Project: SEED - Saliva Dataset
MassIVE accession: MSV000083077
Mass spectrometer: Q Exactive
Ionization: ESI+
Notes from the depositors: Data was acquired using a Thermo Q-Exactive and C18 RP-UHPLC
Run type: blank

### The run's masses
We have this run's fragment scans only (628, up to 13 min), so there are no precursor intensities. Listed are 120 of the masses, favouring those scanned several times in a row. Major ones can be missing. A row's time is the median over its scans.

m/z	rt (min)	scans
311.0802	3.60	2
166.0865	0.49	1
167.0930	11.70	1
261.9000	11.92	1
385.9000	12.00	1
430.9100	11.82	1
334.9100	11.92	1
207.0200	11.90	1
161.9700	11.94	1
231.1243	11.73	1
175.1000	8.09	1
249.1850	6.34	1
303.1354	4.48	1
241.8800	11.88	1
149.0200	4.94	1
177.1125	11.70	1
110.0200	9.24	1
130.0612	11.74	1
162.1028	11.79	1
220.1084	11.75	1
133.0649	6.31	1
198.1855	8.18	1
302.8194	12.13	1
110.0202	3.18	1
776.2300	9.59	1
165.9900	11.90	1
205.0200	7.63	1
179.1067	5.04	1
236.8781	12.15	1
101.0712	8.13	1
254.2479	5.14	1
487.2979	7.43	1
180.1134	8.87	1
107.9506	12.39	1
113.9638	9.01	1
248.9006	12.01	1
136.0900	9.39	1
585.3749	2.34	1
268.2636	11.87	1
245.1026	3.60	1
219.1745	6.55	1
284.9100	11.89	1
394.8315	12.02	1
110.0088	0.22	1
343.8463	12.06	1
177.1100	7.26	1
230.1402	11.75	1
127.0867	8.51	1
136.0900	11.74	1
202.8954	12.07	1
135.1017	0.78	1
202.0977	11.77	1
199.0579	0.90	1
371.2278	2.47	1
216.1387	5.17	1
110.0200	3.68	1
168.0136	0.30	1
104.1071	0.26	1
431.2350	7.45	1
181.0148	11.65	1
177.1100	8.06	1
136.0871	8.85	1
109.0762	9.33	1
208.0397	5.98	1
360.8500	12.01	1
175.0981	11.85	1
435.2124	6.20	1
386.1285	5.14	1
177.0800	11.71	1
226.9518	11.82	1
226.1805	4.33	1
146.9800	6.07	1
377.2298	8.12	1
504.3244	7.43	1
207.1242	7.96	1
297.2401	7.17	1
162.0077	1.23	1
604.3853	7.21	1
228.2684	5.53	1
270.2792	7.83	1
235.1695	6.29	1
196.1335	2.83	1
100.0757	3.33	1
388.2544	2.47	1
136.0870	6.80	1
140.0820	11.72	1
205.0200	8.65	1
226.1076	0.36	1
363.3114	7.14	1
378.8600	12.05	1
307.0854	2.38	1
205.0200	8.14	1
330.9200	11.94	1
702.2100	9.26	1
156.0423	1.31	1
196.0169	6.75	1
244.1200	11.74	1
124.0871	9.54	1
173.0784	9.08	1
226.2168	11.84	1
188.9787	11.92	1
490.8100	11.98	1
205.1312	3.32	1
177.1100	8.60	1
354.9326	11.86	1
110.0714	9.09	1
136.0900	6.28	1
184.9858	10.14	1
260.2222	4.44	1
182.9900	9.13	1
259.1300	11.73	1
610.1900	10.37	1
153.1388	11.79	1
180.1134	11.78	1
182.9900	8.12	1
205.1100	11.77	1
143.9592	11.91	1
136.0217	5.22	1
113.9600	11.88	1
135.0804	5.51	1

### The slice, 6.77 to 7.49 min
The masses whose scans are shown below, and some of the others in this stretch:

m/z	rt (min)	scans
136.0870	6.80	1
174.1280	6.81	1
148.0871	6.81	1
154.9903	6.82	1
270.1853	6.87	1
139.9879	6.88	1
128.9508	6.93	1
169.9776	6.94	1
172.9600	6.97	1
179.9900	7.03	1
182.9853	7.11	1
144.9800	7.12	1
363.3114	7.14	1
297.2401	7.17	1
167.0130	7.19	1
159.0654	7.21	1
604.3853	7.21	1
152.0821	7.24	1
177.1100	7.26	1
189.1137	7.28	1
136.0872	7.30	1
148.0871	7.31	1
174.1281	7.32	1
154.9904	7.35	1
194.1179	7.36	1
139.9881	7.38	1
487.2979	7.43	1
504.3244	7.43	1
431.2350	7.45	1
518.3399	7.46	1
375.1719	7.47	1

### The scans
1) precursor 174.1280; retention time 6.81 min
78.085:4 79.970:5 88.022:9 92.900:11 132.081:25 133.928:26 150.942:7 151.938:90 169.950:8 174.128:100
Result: Tentative composition C12H16N+.

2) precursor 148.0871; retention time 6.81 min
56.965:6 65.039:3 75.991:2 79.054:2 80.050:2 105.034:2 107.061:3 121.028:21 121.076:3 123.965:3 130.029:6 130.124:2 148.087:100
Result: Tentative composition C8H10N3+.

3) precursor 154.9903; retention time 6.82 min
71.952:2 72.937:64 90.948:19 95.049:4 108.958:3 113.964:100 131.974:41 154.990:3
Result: Likely inorganic or metal-containing ion.

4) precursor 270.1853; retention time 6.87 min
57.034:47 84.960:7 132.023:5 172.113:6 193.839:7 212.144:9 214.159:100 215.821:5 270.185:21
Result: Ion C18H24NO+, likely [M+H]+ of C18H23NO; structure open.
Peaks: 57.034 = C3H5O+ | 172.113 = C12H14N+ (loss of C6H10O) | 212.144 = C15H18N+ (loss of C3H6O) | 214.159 = C15H20N+ (loss of C3H4O) | 270.185 = C18H24NO+ precursor

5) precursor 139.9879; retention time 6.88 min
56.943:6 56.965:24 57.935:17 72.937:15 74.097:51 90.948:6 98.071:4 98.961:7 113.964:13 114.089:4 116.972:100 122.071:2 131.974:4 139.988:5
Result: Likely inorganic or metal-containing ion. This scan alone may not settle the call.

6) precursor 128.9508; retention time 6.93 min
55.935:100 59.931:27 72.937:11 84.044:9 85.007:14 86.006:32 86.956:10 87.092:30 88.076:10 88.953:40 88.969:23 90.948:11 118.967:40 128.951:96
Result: Likely inorganic or metal-containing ion.

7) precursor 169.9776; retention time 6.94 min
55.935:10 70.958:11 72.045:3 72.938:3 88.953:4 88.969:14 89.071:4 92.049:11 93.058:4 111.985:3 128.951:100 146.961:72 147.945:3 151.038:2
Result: Likely inorganic or metal-containing ion.

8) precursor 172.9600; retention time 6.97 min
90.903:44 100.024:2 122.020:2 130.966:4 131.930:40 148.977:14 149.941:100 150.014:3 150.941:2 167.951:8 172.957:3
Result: Likely inorganic or metal-containing ion.

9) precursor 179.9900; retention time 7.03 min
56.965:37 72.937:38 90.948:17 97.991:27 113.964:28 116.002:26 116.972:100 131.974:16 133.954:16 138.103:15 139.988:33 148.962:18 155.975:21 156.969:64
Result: Likely inorganic or metal-containing ion.

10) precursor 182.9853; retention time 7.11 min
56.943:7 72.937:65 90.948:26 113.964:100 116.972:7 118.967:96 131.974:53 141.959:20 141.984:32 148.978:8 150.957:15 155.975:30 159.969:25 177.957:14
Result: Likely inorganic or metal-containing ion.

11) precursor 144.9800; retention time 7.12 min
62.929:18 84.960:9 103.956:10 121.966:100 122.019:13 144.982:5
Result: Likely inorganic or metal-containing ion.

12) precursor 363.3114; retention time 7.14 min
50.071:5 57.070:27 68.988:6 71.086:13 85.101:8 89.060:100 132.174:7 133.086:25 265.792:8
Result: Likely 3,6,9,12-Tetraoxatetracosan-1-ol, CCCCCCCCCCCCOCCOCCOCCOCCO or a close isomer (C20H42O5, [M+H]+).
Peaks: 57.070 = C4H9+ | 71.086 = C5H11+ | 85.101 = C6H13+

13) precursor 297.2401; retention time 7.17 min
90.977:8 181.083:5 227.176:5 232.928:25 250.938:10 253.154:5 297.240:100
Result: Likely inorganic or metal-containing ion. This scan alone may not settle the call.

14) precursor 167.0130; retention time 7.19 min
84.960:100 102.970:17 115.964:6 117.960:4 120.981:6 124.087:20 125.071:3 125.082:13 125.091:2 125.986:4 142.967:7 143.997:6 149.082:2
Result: Likely inorganic or metal-containing ion.

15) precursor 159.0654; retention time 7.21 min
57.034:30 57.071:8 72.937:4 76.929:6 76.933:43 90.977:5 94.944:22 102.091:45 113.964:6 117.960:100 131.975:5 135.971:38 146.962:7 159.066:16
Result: Tentative composition C7H11O4+. This scan alone may not settle the call.

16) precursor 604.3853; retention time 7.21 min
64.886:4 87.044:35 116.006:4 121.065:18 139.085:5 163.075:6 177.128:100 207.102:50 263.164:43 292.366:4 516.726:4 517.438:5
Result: Likely Cc1cc(CCC(=O)OCCOCCOCCOC(=O)CCc2cc(C)c(O)c(C(C)(C)C)c2)cc(C(C)(C)C)c1O (C34H50O8, [M+NH4]+). Likely class: Benzene and substituted derivatives.
Ranked candidates for C34H50O8 [M+NH4]+: Cc1cc(CCC(=O)OCCOCCOCCOC(=O)CCc2cc(C)c(O)c(C(C)(C)C)c2)cc(C(C)(C)C)c1O, p=0.84 | something else, p=0.16
Peaks: 87.044 = C4H7O2+ | 121.065 = C8H9O+ | 163.075 = C10H11O2+ | 177.128 = C12H17O+ (*Cc1cc(C)c(O)c(C(C)(C)C)c1) | 207.102 = C12H15O3+ | 263.164 = C16H23O3+ (*CCOC(=O)CCc1cc(C)c(O)c(C(C)(C)C)c1)

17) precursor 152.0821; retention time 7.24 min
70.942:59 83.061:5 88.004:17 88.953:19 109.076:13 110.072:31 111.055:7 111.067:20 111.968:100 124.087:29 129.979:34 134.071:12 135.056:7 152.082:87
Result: Tentative composition C7H10N3O+. This scan alone may not settle the call.

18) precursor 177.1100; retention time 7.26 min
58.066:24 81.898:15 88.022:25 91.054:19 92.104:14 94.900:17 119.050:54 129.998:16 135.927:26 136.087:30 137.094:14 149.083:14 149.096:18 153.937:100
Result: No formula scored well. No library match.

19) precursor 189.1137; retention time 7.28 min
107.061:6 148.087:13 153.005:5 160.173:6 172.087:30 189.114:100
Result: Composition C10H13N4+; not identified further.
Peaks: 107.061 = C6H7N2+ (loss of C4H6N2) | 148.087 = C8H10N3+ (loss of C2H3N) | 172.087 = C10H10N3+ (loss of NH3) | 189.114 = C10H13N4+ precursor

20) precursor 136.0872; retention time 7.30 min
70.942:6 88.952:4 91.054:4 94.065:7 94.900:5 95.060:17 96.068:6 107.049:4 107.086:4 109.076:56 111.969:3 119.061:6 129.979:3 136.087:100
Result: Composition C7H10N3+; not identified further.
Peaks: 94.065 = C6H8N+ (loss of CH2N2) | 95.060 = C5H7N2+ (loss of C2H3N) | 109.076 = C6H9N2+ (loss of HCN) | 119.061 = C7H7N2+ (loss of NH3) | 136.087 = C7H10N3+ precursor

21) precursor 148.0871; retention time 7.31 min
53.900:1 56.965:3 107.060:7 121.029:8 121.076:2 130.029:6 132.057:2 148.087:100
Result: Tentative composition C8H10N3+.

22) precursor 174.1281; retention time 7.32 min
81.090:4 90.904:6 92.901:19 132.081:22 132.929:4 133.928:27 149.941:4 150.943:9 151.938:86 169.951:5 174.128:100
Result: Tentative composition C12H16N+.

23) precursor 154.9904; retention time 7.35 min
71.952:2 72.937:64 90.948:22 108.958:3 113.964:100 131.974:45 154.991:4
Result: Likely inorganic or metal-containing ion.

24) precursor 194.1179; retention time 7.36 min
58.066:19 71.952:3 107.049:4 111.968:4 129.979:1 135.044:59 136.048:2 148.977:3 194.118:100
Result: Ion C11H16NO2+, likely [M+H]+ of C11H15NO2; structure open. This scan alone may not settle the call.
Ranked candidates for C11H15NO2 [M+H]+: Butyl 4-aminobenzoate, CCCCOC(=O)c1ccc(N)cc1, p=0.29 | pentyl pyridine-4-carboxylate, CCCCCOC(=O)c1ccncc1, p=0.04 | something else, p=0.67
Peaks: 58.066 = C3H8N+ (loss of C8H8O2) | 107.049 = C7H7O+ (loss of C4H9NO) | 135.044 = C8H7O2+ (loss of C3H9N) | 194.118 = C11H16NO2+ precursor

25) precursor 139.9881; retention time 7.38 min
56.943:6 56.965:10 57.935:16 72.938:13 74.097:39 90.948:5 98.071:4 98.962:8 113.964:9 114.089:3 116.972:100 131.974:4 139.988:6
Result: Likely inorganic or metal-containing ion.

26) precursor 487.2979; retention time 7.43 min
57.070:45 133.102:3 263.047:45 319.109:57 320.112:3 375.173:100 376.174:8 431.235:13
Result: [M+H]+ of C29H43O4P; best candidate, uncertain: CC(C)(C)c1cc2c(c(C(C)(C)C)c1)OP(=O)(O)Oc1c(cc(C(C)(C)C)cc1C(C)(C)C)C2. Likely class: Organic phosphoric acids and derivatives.
Ranked candidates for C29H43O4P [M+H]+: CC(C)(C)c1cc2c(c(C(C)(C)C)c1)OP(=O)(O)Oc1c(cc(C(C)(C)C)cc1C(C)(C)C)C2, p=0.53 | CC(C)(C)c1ccc2c(C(C)(C)C)c1Cc1c(C(C)(C)C)ccc(c1C(C)(C)C)OP(=O)(O)O2, p=0.04 | COP1(=O)Oc2c(cc(C(C)(C)C)cc2C(C)(C)C)-c2cc(C(C)(C)C)cc(C(C)(C)C)c2O1, p=0.04 | CC(C)(C)c1cc2c(c(C(C)(C)C)c1)Cc1c(cc(C(C)(C)C)cc1C(C)(C)C)OP(=O)(O)O2, p=0.04 | something else, p=0.35
Peaks: 57.070 = C4H9+ | 263.047 = C13H12O4P+ | 319.109 = C17H20O4P+ (loss of C12H24) | 375.173 = C21H28O4P+ (loss of C8H16) | 431.235 = C25H36O4P+ (loss of C4H8)

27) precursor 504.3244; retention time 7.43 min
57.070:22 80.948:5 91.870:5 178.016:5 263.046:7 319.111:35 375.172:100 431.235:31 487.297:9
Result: Elutes with scan 26, and together they fit one molecule, C29H43O4P, as [M+H]+ there and [M+NH4]+ here. [M+NH4]+ of C29H43O4P; best candidate, uncertain: CC(C)(C)c1cc2c(c(C(C)(C)C)c1)OP(=O)(O)Oc1c(cc(C(C)(C)C)cc1C(C)(C)C)C2.
Ranked candidates for C29H43O4P [M+NH4]+: CC(C)(C)c1cc2c(c(C(C)(C)C)c1)OP(=O)(O)Oc1c(cc(C(C)(C)C)cc1C(C)(C)C)C2, p=0.62 | something else, p=0.38
Peaks: 57.070 = C4H9+ | 263.046 = C13H12O4P+ | 319.111 = C17H20O4P+ (loss of C12H27N) | 375.172 = C21H28O4P+ (loss of C8H19N) | 431.235 = C25H36O4P+ (loss of C4H11N) | 487.297 = C29H44O4P+ (loss of NH3)

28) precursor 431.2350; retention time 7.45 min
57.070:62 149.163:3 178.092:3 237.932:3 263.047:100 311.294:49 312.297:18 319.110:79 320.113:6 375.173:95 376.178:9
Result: Tentative composition C25H36O4P+. This scan alone may not settle the call.
Peaks: 57.070 = C4H9+ | 263.047 = C13H12O4P+ (loss of C12H24) | 319.110 = C17H20O4P+ (loss of C8H16) | 375.173 = C21H28O4P+ (loss of C4H8)

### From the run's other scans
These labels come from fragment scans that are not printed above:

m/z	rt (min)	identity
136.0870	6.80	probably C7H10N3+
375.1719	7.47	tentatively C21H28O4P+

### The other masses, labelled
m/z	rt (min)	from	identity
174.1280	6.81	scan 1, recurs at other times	tentatively C12H16N+ (perhaps background, or a peak's tail)
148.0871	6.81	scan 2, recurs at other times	tentatively C8H10N3+ (perhaps background, or a peak's tail)
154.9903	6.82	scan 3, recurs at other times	probably an inorganic or metal-containing ion (perhaps background, or a peak's tail)
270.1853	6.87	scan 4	probably C18H23NO [M+H]+
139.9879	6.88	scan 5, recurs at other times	probably an inorganic or metal-containing ion (perhaps background, or a peak's tail)
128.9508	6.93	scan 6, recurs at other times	probably an inorganic or metal-containing ion (perhaps background, or a peak's tail)
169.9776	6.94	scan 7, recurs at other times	probably an inorganic or metal-containing ion (perhaps background, or a peak's tail)
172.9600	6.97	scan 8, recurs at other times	probably an inorganic or metal-containing ion (perhaps background, or a peak's tail)
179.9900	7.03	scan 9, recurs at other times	probably an inorganic or metal-containing ion (perhaps background, or a peak's tail)
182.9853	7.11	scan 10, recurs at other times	probably an inorganic or metal-containing ion (perhaps background, or a peak's tail)
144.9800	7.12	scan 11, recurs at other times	probably an inorganic or metal-containing ion (perhaps background, or a peak's tail)
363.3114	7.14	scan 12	likely 3,6,9,12-Tetraoxatetracosan-1-ol or an isomer, C20H42O5 [M+H]+, usually a lab contaminant
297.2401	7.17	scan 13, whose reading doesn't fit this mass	unknown
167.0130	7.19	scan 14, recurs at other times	probably an inorganic or metal-containing ion (perhaps background, or a peak's tail)
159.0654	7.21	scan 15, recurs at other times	tentatively C7H11O4+ (perhaps background, or a peak's tail)
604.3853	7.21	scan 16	likely Cc1cc(CCC(=O)OCCOCCOCCOC(=O)CCc2cc(C)c(O)c(C(C)(C)C)c2)cc(C(C)(C)C)c1O, C34H50O8 [M+NH4]+, usually a lab contaminant
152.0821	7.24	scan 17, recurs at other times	tentatively C7H10N3O+ (perhaps background, or a peak's tail)
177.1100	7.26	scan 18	unknown
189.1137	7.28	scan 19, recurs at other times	C10H13N4+ (perhaps background, or a peak's tail)
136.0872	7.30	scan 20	C7H10N3+
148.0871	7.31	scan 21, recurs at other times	tentatively C8H10N3+ (perhaps background, or a peak's tail)
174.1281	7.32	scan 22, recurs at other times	tentatively C12H16N+ (perhaps background, or a peak's tail)
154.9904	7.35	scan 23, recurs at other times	probably an inorganic or metal-containing ion (perhaps background, or a peak's tail)
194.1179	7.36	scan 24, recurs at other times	probably C11H15NO2 [M+H]+ (perhaps background, or a peak's tail)
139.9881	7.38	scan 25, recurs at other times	probably an inorganic or metal-containing ion (perhaps background, or a peak's tail)
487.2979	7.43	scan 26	tentatively CC(C)(C)c1cc2c(c(C(C)(C)C)c1)OP(=O)(O)Oc1c(cc(C(C)(C)C)cc1C(C)(C)C)C2, C29H43O4P [M+H]+, usually a lab contaminant
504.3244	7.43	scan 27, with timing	probably [M+NH4]+ of the molecule that gives 487.2979 (C29H43O4P), usually a lab contaminant
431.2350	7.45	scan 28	tentatively C25H36O4P+
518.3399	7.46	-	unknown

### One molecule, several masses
- At 7.43 min, 2 masses probably come from one molecule, tentatively CC(C)(C)c1cc2c(c(C(C)(C)C)c1)OP(=O)(O)Oc1c(cc(C(C)(C)C)cc1C(C)(C)C)C2 (C29H43O4P), usually a lab contaminant: 487.2979 [M+H]+ and 504.3244 [M+NH4]+.